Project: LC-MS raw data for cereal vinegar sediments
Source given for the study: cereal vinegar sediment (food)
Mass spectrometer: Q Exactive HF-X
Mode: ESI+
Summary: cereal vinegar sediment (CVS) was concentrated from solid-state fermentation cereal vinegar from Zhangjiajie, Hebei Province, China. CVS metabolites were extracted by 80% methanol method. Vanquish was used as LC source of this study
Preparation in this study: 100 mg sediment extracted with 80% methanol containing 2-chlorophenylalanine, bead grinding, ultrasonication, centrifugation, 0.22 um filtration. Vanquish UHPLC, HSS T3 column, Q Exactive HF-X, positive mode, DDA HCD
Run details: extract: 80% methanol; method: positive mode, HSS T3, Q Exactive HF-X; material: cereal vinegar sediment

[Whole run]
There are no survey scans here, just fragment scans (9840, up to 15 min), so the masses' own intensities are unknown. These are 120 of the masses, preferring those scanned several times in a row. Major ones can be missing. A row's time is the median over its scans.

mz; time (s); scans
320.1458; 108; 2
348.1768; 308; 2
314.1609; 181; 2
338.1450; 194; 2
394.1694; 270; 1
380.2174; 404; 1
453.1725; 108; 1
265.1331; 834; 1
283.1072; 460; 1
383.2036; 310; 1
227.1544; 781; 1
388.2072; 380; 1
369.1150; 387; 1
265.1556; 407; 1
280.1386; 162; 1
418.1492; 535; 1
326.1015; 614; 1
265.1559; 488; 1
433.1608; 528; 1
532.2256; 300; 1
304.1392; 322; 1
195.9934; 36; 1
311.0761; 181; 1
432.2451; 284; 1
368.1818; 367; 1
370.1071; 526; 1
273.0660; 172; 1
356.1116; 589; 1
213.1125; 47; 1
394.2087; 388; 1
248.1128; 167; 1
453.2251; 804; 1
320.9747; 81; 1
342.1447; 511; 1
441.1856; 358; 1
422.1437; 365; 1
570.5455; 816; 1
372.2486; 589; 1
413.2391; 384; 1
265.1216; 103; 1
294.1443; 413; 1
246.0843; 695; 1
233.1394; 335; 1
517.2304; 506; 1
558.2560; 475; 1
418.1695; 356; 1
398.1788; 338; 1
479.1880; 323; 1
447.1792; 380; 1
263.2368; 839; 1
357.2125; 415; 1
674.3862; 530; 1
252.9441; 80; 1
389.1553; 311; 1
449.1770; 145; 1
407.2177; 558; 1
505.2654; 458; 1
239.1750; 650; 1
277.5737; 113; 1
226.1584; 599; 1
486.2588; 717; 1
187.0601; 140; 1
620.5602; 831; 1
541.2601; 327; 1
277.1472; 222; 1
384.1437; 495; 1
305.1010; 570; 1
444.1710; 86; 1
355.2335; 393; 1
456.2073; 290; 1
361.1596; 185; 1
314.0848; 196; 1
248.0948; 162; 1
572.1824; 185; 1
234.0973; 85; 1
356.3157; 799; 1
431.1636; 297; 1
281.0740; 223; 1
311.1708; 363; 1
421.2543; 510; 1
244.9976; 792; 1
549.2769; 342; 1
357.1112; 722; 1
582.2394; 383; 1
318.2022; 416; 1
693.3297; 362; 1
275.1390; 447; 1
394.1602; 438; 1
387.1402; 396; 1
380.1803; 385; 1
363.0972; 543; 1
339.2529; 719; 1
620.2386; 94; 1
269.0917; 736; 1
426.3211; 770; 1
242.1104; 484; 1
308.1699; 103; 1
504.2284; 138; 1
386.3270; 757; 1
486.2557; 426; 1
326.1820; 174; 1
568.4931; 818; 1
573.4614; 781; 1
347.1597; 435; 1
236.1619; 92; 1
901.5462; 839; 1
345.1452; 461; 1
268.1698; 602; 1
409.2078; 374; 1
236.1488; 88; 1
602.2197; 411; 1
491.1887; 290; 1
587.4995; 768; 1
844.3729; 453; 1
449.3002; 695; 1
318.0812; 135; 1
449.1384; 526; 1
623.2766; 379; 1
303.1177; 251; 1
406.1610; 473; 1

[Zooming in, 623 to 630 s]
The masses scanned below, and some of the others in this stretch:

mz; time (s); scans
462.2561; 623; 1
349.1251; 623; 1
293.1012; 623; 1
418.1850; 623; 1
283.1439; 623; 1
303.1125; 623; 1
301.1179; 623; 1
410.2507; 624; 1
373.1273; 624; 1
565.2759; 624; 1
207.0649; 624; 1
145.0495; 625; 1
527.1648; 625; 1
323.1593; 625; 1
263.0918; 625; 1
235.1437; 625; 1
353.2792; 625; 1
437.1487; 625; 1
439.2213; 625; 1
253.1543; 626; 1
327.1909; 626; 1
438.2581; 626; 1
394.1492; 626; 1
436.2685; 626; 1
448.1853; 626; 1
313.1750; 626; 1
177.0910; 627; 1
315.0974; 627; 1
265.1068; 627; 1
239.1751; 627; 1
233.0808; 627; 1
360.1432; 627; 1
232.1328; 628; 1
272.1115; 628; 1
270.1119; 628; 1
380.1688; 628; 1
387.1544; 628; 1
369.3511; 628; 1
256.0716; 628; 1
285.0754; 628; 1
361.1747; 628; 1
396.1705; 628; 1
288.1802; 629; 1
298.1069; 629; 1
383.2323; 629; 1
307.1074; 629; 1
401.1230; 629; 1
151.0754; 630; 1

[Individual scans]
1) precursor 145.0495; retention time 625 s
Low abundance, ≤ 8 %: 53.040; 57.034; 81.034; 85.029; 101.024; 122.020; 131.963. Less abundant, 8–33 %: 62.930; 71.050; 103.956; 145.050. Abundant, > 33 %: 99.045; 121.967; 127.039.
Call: The ion is C6H9O4+. Estimated probability 0.99.
Peak formulas, by exact mass:
145.050 C6H9O4+ precursor
127.039 C6H7O3+ loss of H2O
99.045 C5H7O2+ loss of CH2O2
85.029 C4H5O2+ loss of C2H4O2
81.034 C5H5O+ loss of CH2O2 + H2O
71.050 C4H7O+ loss of C2H2O3
53.040 C4H5+ loss of C2H4O4

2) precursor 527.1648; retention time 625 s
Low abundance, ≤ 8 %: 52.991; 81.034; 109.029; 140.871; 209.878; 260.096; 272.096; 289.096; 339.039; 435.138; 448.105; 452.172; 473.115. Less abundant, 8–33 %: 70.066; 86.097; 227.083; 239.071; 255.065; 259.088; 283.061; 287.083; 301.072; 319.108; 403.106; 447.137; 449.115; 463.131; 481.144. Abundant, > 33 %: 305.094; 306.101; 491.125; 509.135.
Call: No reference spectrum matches. No confident formula. Fragments with one fitting formula: 109.029 C6H5O2+, 86.097 C5H12N+, 81.034 C5H5O+, 70.066 C4H8N+.

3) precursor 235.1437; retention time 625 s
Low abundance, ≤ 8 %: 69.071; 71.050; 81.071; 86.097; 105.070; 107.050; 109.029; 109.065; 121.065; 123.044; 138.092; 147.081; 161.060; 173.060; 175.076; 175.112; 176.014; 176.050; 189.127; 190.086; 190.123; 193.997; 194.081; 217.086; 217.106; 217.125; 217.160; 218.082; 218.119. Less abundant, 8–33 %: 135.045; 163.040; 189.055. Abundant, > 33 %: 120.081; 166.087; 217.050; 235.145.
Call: Ion C13H19N2O2+, likely [M+H]+ of C13H18N2O2; structure open. Estimated probability 0.72.
Peak formulas, by exact mass:
235.145 C13H19N2O2+ precursor
190.123 C12H16NO+ loss of CH3NO
190.086 C11H12NO2+ loss of C2H7N
175.076 C11H11O2+ loss of C2H8N2
166.087 C9H12NO2+ loss of C4H7N
135.045 C8H7O2+
123.044 C7H7O2+
120.081 C8H10N+
109.029 C6H5O2+
86.097 C5H12N+
71.050 C4H7O+

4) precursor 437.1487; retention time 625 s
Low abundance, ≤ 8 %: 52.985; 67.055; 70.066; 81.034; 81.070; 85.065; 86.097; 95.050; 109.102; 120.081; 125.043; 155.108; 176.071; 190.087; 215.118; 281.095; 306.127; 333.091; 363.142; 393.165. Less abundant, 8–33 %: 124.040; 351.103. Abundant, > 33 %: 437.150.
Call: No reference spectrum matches. Candidate ion formulas, none certain: C19H25N4O6S+ 0.61. Top candidate: [M+H]+ of C19H24N4O6S. If C19H25N4O6S+: assigned product ions: 351.103 C16H19N2O5S+, 333.091 C16H17N2O4S+, 215.118 C13H15N2O+, 190.087 C11H12NO2+, 176.071 C10H10NO2+, 155.108 C9H15O2+, 124.040 C6H6NO2+, 120.081 C8H10N+, 109.102 C8H13+, 95.050 C6H7O+, 86.097 C5H12N+, 85.065 C5H9O+, 81.070 C6H9+, 81.034 C5H5O+, 70.066 C4H8N+, 67.055 C5H7+.

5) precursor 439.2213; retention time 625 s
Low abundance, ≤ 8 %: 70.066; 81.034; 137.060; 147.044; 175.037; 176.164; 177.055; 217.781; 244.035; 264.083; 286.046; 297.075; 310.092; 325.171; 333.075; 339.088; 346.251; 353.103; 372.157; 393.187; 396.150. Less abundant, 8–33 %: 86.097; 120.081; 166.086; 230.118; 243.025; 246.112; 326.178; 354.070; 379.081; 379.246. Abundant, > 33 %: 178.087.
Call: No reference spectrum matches. No confident formula. Fragments with one fitting formula: 120.081 C8H10N+, 86.097 C5H12N+, 81.034 C5H5O+, 70.066 C4H8N+.

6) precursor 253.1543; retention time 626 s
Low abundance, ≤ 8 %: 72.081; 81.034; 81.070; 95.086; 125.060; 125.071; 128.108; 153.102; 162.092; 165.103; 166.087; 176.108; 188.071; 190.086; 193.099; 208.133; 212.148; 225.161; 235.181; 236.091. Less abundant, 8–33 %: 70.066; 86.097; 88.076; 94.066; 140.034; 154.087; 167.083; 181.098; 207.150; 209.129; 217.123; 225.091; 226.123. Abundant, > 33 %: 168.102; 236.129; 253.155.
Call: Best ion formula, uncertain: C13H21N2O3+. Estimated probability 0.82.
Peak formulas, by exact mass:
253.155 C13H21N2O3+ precursor
236.129 C13H18NO3+ loss of NH3
225.161 C12H21N2O2+ loss of CO
209.129 C11H17N2O2+ loss of C2H4O
207.150 C12H19N2O+ loss of CH2O2
193.099 C10H13N2O2+ loss of C3H8O
181.098 C9H13N2O2+ loss of C4H8O
176.108 C11H14NO+ loss of C2H7NO2
168.102 C9H14NO2+ loss of C4H7NO
167.083 C8H11N2O2+ loss of C5H10O
166.087 C9H12NO2+ loss of C4H9NO
165.103 C9H13N2O+ loss of C4H8O2
162.092 C10H12NO+ loss of C3H9NO2
154.087 C8H12NO2+ loss of C5H9NO
153.102 C8H13N2O+
140.034 C6H6NO3+
128.108 C7H14NO+
125.071 C6H9N2O+
125.060 C7H9O2+
95.086 C7H11+
94.066 C6H8N+
88.076 C4H10NO+
86.097 C5H12N+
81.070 C6H9+
81.034 C5H5O+
72.081 C4H10N+
70.066 C4H8N+

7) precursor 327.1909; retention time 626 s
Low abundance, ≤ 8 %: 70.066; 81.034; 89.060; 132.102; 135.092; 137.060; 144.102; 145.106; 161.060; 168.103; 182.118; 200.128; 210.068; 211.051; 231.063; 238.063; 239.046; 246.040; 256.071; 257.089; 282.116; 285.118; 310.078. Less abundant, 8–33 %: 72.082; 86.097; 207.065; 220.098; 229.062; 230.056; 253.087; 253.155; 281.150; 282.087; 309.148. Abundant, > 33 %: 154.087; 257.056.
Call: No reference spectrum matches. No confident formula. Fragments with one fitting formula: 154.087 C8H12NO2+, 86.097 C5H12N+.

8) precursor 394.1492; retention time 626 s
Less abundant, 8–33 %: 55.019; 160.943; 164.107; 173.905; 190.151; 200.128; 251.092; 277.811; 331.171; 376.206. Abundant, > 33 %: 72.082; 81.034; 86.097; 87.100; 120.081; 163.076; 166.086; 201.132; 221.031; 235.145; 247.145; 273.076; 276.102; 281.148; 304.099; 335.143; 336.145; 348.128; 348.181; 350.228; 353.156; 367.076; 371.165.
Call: Best ion formula, uncertain: C19H24NO8+. Another ion of the same compound would help confirm this.

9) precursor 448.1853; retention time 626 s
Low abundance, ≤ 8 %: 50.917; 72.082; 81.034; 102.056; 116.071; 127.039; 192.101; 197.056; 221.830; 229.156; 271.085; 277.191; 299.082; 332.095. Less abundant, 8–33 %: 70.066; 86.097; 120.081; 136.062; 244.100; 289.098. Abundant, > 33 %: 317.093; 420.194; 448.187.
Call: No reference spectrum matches. No confident formula. Fragments with one fitting formula: 136.062 C5H6N5+, 127.039 C6H7O3+, 120.081 C8H10N+, 116.071 C5H10NO2+, 86.097 C5H12N+, 81.034 C5H5O+, 70.066 C4H8N+.

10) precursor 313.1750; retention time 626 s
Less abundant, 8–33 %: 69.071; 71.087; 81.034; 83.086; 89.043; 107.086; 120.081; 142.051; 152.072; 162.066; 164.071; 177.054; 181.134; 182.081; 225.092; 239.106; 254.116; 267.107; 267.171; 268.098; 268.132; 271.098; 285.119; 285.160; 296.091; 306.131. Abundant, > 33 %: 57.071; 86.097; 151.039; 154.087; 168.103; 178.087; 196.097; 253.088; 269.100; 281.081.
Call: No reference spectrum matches. No confident formula. Losses from the precursor: CH2O2 to 267.171, C5H8O4 to 181.134. Fragments with one fitting formula: 162.066 C8H8N3O+, 154.087 C8H12NO2+, 152.072 C8H10NO2+, 151.039 C8H7O3+, 142.051 C6H8NO3+, 120.081 C8H10N+, 107.086 C8H11+, 86.097 C5H12N+, 83.086 C6H11+, 81.034 C5H5O+, 57.071 C4H9+.

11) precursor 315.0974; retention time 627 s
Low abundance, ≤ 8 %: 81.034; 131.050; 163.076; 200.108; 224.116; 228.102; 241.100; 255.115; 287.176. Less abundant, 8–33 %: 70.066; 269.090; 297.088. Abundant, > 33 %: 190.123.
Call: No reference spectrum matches. No confident formula. Losses from the precursor: H2O to 297.088. Fragments with one fitting formula: 70.066 C4H8N+.

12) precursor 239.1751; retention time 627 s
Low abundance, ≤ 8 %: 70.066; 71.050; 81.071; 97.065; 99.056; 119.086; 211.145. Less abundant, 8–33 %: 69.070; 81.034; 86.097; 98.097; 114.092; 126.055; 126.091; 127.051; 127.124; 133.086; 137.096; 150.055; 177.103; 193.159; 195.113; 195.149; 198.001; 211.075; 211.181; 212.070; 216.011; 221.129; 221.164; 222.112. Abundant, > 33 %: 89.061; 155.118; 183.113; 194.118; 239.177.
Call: Ion C13H23N2O2+, likely [M+H]+ of C13H22N2O2; structure open. Estimated probability 0.84.
Peak formulas, by exact mass:
239.177 C13H23N2O2+ precursor
211.181 C12H23N2O+ loss of CO
211.145 C11H19N2O2+ loss of C2H4
195.149 C11H19N2O+ loss of C2H4O
195.113 C10H15N2O2+ loss of C3H8
194.118 C11H16NO2+ loss of C2H7N
183.113 C9H15N2O2+ loss of C4H8
177.103 C10H13N2O+
155.118 C8H15N2O+ loss of C5H8O
137.096 C9H13O+
127.124 C7H15N2+
127.051 C5H7N2O2+
126.091 C7H12NO+
126.055 C6H8NO2+
119.086 C9H11+
114.092 C6H12NO+
99.056 C4H7N2O+
98.097 C6H12N+
97.065 C6H9O+
86.097 C5H12N+
81.071 C6H9+
81.034 C5H5O+
71.050 C4H7O+
70.066 C4H8N+
69.070 C5H9+

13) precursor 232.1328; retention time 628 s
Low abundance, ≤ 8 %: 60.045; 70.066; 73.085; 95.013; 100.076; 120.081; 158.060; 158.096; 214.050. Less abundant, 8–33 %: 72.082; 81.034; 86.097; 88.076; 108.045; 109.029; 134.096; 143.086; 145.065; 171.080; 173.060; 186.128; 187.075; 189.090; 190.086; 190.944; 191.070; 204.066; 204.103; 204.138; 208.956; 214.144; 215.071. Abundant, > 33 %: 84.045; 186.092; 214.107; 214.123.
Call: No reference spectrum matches. No confident formula. Losses from the precursor: H2O to 214.123, C2H4 to 204.103, C2H6O to 186.092, C3H9N to 173.060. Fragments with one fitting formula: 143.086 C11H11+, 120.081 C8H10N+, 109.029 C6H5O2+, 108.045 C6H6NO+, 100.076 C5H10NO+, 95.013 C5H3O2+, 88.076 C4H10NO+, 86.097 C5H12N+, 84.045 C4H6NO+, 81.034 C5H5O+, 70.066 C4H8N+, 60.045 C2H6NO+.

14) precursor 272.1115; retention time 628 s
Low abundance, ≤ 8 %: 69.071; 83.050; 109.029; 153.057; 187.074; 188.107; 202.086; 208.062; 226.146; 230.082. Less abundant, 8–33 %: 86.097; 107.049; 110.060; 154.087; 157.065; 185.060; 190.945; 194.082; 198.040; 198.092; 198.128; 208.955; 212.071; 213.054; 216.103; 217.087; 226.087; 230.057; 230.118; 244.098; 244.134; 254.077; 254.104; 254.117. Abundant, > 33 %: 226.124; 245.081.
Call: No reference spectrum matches. No confident formula. Fragments with one fitting formula: 110.060 C6H8NO+, 109.029 C6H5O2+, 86.097 C5H12N+, 69.071 C5H9+.

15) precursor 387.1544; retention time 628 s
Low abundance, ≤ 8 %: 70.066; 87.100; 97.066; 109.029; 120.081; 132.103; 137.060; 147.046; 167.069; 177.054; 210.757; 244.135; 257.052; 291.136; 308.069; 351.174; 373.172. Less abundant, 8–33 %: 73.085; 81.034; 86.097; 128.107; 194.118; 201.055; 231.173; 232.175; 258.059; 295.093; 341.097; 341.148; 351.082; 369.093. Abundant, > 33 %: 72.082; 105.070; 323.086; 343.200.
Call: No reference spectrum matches. No confident formula. Fragments with one fitting formula: 120.081 C8H10N+, 109.029 C6H5O2+, 105.070 C8H9+, 86.097 C5H12N+, 81.034 C5H5O+, 72.082 C4H10N+, 70.066 C4H8N+.

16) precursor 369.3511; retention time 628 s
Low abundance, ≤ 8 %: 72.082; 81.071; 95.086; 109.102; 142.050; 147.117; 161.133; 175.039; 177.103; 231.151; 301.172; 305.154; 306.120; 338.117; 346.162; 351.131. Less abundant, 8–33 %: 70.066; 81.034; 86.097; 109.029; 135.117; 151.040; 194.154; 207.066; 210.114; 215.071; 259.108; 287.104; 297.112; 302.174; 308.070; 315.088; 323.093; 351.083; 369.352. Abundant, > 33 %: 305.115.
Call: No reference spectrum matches. No confident formula. Fragments with one fitting formula: 161.133 C12H17+, 142.050 C6H8NO3+, 135.117 C10H15+, 109.029 C6H5O2+, 95.086 C7H11+, 86.097 C5H12N+, 81.071 C6H9+, 70.066 C4H8N+.

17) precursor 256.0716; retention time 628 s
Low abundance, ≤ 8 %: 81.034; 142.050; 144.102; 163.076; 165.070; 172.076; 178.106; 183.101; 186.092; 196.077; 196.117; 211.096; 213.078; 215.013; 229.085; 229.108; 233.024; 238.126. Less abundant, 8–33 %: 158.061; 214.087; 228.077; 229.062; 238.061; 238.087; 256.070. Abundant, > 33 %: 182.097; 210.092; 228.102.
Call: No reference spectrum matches. No confident formula. Losses from the precursor: H2O to 238.061, CO to 228.077.

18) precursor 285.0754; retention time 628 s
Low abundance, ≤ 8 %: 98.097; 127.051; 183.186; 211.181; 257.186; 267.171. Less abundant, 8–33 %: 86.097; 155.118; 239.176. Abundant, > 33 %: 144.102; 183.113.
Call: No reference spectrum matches. No confident formula. Fragments with one fitting formula: 144.102 C7H14NO2+, 127.051 C5H7N2O2+, 86.097 C5H12N+.

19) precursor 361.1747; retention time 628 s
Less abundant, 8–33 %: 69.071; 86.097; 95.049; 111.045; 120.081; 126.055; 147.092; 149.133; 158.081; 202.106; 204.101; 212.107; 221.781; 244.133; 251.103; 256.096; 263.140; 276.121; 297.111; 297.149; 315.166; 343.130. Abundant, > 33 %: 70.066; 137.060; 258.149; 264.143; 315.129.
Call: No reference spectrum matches. No confident formula. Fragments with one fitting formula: 149.133 C11H17+, 111.045 C6H7O2+, 95.049 C6H7O+, 86.097 C5H12N+, 70.066 C4H8N+, 69.071 C5H9+.

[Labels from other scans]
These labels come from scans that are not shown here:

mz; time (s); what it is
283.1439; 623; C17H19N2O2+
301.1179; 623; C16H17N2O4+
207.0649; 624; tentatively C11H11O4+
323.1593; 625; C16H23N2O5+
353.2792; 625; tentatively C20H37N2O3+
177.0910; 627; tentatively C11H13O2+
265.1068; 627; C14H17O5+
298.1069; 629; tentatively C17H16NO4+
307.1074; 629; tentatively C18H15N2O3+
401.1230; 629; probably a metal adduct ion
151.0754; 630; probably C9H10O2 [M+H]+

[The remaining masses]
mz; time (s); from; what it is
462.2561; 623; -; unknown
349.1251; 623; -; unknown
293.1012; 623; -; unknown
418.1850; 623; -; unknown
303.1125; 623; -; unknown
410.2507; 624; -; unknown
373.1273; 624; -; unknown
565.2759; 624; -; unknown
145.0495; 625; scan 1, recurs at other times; C6H9O4+ (perhaps background, or a peak's tail)
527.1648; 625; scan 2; unknown
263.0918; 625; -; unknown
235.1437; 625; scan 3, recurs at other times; probably C13H18N2O2 [M+H]+ (perhaps background, or a peak's tail)
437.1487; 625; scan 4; unknown
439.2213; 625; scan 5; unknown
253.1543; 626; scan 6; tentatively C13H21N2O3+
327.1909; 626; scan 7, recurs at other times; unknown (perhaps background, or a peak's tail)
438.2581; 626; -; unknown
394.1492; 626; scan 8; tentatively C19H24NO8+
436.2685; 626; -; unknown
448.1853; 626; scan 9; unknown
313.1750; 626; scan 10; unknown
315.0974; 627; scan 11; unknown
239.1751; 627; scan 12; probably C13H22N2O2 [M+H]+
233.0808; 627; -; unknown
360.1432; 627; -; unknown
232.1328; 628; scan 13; unknown
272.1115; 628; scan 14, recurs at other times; unknown (perhaps background, or a peak's tail)
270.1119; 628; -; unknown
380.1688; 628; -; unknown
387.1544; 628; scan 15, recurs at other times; unknown (perhaps background, or a peak's tail)
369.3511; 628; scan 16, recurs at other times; unknown (perhaps background, or a peak's tail)
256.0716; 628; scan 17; unknown
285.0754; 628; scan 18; unknown
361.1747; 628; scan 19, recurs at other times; unknown (perhaps background, or a peak's tail)
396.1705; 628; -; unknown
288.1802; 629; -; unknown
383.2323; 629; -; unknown